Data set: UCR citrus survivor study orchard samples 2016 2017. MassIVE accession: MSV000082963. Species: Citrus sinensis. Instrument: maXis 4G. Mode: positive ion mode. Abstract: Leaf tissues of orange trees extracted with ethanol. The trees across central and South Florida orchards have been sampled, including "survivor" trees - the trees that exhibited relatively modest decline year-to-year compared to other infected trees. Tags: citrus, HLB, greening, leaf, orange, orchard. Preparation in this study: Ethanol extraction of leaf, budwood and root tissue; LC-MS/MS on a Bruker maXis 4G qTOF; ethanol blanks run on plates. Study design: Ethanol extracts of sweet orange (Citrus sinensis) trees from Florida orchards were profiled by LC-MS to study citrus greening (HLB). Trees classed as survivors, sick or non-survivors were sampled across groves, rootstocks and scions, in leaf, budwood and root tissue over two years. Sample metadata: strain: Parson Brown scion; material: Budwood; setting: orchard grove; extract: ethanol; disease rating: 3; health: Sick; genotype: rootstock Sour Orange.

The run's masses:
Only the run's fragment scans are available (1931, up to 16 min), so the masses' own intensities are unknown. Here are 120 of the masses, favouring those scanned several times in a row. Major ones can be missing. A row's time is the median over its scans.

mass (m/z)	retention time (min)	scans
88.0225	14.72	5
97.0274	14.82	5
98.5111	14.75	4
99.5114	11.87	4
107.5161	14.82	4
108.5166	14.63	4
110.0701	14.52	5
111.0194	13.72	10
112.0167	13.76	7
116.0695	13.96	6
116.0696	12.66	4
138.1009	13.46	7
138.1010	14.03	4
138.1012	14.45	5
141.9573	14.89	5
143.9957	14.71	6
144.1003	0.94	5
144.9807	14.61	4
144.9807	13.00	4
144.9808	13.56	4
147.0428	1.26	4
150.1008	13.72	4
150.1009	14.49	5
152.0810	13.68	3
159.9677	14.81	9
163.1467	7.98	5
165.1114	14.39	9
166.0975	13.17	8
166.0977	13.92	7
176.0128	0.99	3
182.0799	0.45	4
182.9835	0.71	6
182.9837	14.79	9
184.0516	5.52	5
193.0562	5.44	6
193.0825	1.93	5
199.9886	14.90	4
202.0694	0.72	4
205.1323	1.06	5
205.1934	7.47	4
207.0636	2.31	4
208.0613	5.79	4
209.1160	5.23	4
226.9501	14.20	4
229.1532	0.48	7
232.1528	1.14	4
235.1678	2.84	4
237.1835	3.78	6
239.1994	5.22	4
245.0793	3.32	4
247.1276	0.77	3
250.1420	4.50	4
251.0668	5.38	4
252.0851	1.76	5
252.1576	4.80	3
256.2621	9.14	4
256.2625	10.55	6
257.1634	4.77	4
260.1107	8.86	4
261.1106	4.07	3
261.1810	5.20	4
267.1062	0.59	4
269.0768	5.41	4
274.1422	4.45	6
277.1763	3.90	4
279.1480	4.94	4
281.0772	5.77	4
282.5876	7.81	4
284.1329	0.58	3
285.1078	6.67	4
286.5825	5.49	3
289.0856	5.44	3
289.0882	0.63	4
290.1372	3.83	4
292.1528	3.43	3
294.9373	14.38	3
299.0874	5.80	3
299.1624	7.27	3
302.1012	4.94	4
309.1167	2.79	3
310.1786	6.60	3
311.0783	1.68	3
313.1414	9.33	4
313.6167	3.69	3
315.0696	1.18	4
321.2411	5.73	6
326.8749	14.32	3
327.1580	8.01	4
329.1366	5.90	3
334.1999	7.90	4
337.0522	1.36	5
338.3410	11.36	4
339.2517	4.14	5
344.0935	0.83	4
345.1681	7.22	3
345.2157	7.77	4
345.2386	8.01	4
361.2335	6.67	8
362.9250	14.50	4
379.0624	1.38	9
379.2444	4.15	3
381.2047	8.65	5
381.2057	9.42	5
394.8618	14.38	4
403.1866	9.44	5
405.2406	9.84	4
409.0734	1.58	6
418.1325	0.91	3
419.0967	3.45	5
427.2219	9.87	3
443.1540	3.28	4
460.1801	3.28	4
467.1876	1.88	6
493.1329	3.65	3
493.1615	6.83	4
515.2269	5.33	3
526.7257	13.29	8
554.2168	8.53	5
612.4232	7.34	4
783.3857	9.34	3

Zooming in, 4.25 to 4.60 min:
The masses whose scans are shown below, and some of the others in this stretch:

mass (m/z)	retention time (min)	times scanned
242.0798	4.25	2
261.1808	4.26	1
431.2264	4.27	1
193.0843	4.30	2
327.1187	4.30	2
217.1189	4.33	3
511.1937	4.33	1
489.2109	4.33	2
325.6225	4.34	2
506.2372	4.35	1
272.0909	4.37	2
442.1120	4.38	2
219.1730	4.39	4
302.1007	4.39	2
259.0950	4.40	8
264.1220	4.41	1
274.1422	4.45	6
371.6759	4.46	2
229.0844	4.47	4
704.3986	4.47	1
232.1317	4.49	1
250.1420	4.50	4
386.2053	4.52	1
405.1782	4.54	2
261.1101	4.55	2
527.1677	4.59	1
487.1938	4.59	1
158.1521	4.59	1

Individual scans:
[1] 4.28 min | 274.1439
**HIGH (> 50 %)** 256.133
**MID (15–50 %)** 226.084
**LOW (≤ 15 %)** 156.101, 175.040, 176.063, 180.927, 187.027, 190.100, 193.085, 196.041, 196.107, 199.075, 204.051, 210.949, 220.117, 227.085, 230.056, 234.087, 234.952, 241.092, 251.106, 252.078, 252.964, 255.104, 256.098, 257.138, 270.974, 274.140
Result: Mass differences fit H2O to 256.133. Small ions: 156.101 C8H14NO2+.

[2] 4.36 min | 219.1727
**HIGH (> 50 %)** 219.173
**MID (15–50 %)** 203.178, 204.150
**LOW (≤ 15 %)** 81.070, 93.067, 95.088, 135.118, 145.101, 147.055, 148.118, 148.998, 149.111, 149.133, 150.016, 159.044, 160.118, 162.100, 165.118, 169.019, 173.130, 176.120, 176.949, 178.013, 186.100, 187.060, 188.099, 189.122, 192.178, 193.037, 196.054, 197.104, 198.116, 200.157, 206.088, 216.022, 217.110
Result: Tentative composition C15H23O+.

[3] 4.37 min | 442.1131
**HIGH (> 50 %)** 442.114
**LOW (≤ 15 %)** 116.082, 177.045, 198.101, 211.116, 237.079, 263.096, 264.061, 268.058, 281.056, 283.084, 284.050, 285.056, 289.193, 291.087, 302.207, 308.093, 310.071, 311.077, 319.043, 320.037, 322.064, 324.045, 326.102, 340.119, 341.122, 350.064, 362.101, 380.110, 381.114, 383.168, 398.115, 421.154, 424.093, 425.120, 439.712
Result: Mass differences fit C5H8O4 to 310.071. Formula candidates: C19H24NO9S+ 0.71. Assuming C19H24NO9S+: fragment formulas: 381.114 C18H21O9+, 362.101 C18H20NO5S+, 340.119 C16H22NO5S+, 326.102 C15H20NO5S+, 320.037 C14H10NO8+, 319.043 C15H11O8+, 310.071 C14H16NO5S+, 308.093 C15H18NO4S+, 291.087 C12H19O6S+, 285.056 C16H13O3S+.

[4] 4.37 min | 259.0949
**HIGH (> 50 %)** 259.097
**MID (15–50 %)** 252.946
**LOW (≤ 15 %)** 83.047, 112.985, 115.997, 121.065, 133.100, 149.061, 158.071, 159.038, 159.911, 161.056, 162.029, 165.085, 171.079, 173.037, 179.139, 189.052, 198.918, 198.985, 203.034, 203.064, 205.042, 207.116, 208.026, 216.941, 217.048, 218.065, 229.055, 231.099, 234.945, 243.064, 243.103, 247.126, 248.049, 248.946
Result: Mass differences fit CO to 231.099, C3H6 to 217.048, SO3 to 179.139. Small ions: 133.100 C10H13+.

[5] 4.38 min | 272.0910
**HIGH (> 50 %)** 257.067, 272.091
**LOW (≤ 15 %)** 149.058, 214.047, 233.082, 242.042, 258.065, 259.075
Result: Tentative composition C15H14NO4+. A better scan would help confirm this.

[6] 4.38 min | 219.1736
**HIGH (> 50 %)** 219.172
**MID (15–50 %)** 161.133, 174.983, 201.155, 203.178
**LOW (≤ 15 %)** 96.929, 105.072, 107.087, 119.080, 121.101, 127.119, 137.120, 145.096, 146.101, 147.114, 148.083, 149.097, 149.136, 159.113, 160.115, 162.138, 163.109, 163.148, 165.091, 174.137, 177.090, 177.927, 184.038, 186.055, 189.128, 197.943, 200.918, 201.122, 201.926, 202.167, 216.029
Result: Ion formula C15H23O+; adduct and structure open. A better scan would help confirm this.

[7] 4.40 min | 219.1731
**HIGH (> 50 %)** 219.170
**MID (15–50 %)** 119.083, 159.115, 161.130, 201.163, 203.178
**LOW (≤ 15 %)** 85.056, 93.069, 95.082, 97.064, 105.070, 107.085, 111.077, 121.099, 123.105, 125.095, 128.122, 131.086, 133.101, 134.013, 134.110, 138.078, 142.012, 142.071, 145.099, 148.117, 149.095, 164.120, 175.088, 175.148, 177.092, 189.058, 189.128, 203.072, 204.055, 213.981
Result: Mass differences fit H2O to 201.163. Small ions: 159.115 C12H15+, 149.095 C10H13O+, 125.095 C8H13O+, 107.085 C8H11+, 93.069 C7H9+.

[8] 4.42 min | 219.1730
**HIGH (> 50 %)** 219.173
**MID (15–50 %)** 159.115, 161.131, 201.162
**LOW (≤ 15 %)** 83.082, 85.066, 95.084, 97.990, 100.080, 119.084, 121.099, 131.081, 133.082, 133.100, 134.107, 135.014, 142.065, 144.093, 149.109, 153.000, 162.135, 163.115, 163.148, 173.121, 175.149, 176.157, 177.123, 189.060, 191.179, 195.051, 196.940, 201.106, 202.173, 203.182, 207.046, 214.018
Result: Ion formula C15H23O+; adduct and structure open. Estimated probability 1.00.
Candidates for C15H22O [M+H]+, with the chance of each:
  Nootkatone, C=C(C)C1CCC2=CC(=O)CC(C)C2(C)C1: 0.07
  albaflavenone, CC1=C2C(=O)CC(C)C23CCC(C3)C1(C)C: 0.04
  C=C(C)C1C2C(C)CCC2C2(C)C(=O)CC12: 0.03
  none of these: 0.86
Assigned peaks:
  219.173 = C15H23O+ precursor
  201.162 = C15H21+
  161.131 = C12H17+
  159.115 = C12H15+
  133.100 = C10H13+
  119.084 = C9H11+
  95.084 = C7H11+

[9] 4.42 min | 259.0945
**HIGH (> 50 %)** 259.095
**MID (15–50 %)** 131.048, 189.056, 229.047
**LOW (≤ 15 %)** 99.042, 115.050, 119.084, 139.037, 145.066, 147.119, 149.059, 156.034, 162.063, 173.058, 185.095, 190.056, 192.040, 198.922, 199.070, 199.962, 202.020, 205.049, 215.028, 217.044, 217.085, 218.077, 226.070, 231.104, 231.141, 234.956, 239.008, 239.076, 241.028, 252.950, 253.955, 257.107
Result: Ion formula C15H15O4+; adduct and structure open.

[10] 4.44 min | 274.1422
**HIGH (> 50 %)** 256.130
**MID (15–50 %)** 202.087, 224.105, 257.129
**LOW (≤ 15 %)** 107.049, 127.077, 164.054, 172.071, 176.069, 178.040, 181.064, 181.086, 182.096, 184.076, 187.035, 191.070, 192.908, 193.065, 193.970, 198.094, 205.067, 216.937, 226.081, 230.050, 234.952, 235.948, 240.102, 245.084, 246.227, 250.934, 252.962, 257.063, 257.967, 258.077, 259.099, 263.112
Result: Likely formula C16H19NO3 ([M+H]+, ion C16H20NO3+). Estimated probability 0.81.
Assigned peaks:
  256.130 = C16H18NO2+
  224.105 = C15H14NO+
  182.096 = C13H12N+
  181.064 = C13H9O+
  176.069 = C10H10NO2+
  107.049 = C7H7O+

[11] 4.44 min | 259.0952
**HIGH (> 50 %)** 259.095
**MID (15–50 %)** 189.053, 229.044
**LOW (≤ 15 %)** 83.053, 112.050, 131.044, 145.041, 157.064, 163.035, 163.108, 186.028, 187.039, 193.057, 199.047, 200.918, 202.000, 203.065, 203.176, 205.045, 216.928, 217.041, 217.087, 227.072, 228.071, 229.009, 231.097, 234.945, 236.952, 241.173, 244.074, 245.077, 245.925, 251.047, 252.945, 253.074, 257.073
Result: Tentative composition C15H15O4+.

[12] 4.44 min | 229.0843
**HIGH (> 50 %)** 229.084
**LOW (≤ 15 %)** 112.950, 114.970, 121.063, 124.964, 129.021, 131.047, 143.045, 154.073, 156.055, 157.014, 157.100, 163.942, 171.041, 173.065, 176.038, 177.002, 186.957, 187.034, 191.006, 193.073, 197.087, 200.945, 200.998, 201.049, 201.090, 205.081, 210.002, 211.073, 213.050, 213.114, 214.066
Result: Tentative composition C14H13O3+.

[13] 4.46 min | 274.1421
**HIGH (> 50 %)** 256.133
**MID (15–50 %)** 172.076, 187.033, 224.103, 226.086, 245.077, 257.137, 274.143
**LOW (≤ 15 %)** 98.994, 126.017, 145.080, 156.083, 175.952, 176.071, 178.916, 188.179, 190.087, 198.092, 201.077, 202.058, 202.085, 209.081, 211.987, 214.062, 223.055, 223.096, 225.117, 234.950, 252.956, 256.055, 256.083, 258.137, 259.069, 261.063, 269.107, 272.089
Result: Ion formula C16H20NO3+; adduct and structure open.

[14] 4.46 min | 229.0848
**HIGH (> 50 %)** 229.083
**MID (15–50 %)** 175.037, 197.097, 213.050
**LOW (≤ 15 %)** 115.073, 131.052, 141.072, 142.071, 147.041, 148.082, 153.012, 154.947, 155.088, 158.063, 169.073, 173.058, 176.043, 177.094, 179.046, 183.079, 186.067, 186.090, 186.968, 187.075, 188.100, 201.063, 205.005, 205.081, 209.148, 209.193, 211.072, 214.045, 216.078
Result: Tentative composition C14H13O3+.

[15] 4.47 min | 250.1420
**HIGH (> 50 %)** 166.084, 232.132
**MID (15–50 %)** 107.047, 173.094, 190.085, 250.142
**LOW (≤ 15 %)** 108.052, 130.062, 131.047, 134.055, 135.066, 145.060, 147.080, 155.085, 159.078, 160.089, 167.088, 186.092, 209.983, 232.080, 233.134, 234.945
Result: Ion formula C14H20NO3+; adduct and structure open. Estimated probability 1.00. Class: Phenol ethers.
Assigned peaks:
  250.142 = C14H20NO3+ precursor
  232.132 = C14H18NO2+
  190.085 = C11H12NO2+
  173.094 = C12H13O+
  166.084 = C9H12NO2+
  147.080 = C10H11O+
  135.066 = C8H9NO+•
  107.047 = C7H7O+

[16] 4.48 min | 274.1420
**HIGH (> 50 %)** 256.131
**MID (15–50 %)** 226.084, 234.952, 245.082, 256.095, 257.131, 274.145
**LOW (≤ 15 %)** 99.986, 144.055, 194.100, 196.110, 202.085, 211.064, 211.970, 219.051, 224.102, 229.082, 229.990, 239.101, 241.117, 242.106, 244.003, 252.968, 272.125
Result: Likely formula C16H19NO3 ([M+H]+, ion C16H20NO3+). Estimated probability 0.83.
Assigned peaks:
  256.131 = C16H18NO2+
  226.084 = C14H12NO2+
  202.085 = C12H12NO2+
  196.110 = C14H14N+

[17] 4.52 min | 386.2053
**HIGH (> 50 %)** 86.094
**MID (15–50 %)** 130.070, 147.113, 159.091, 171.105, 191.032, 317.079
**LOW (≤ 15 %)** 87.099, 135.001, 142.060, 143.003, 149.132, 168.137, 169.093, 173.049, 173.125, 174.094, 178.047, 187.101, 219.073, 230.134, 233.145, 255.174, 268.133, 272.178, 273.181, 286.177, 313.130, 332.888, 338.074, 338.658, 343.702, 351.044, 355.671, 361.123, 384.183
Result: Small ions: 168.137 C10H18NO+, 142.060 C5H8N3O2+.

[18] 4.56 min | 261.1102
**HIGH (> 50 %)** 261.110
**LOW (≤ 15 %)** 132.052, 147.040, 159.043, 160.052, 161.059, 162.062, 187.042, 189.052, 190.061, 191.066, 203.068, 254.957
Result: Likely formula C15H16O4 ([M+H]+, ion C15H17O4+). Estimated probability 0.99. Class: Coumarins and derivatives.
Candidates for C15H16O4 [M+H]+, with the chance of each:
  COc1cc2oc(=O)ccc2cc1CC1OC1(C)C: 0.06
  COc1cc2oc(=O)ccc2cc1CC(=O)C(C)C: 0.04
  none of these: 0.90
Assigned peaks:
  261.110 = C15H17O4+ precursor
  203.068 = C12H11O3+
  190.061 = C11H10O3+•
  189.052 = C11H9O3+
  161.059 = C10H9O2+
  159.043 = C10H7O2+

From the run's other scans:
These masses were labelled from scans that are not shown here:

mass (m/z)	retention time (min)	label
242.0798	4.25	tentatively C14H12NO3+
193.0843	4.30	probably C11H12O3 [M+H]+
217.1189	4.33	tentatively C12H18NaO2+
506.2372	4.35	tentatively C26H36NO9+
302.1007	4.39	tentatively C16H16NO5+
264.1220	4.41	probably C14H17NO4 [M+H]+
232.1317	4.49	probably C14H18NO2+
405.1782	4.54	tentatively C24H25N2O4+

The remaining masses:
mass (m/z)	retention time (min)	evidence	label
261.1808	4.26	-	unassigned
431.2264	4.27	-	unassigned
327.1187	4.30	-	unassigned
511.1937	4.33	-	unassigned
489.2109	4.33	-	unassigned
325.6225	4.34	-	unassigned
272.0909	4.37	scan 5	tentatively C15H14NO4+
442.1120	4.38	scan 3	unassigned
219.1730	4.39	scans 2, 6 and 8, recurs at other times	tentatively C15H23O+ (perhaps background, or a peak's tail)
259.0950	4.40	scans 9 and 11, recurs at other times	probably C15H15O4+ (perhaps background, or a peak's tail)
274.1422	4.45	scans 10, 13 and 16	probably C16H19NO3 [M+H]+
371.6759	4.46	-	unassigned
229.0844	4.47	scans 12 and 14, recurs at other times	tentatively C14H13O3+ (perhaps background, or a peak's tail)
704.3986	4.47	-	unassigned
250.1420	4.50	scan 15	C14H20NO3+
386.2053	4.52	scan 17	unassigned
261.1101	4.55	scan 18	probably C15H16O4 [M+H]+
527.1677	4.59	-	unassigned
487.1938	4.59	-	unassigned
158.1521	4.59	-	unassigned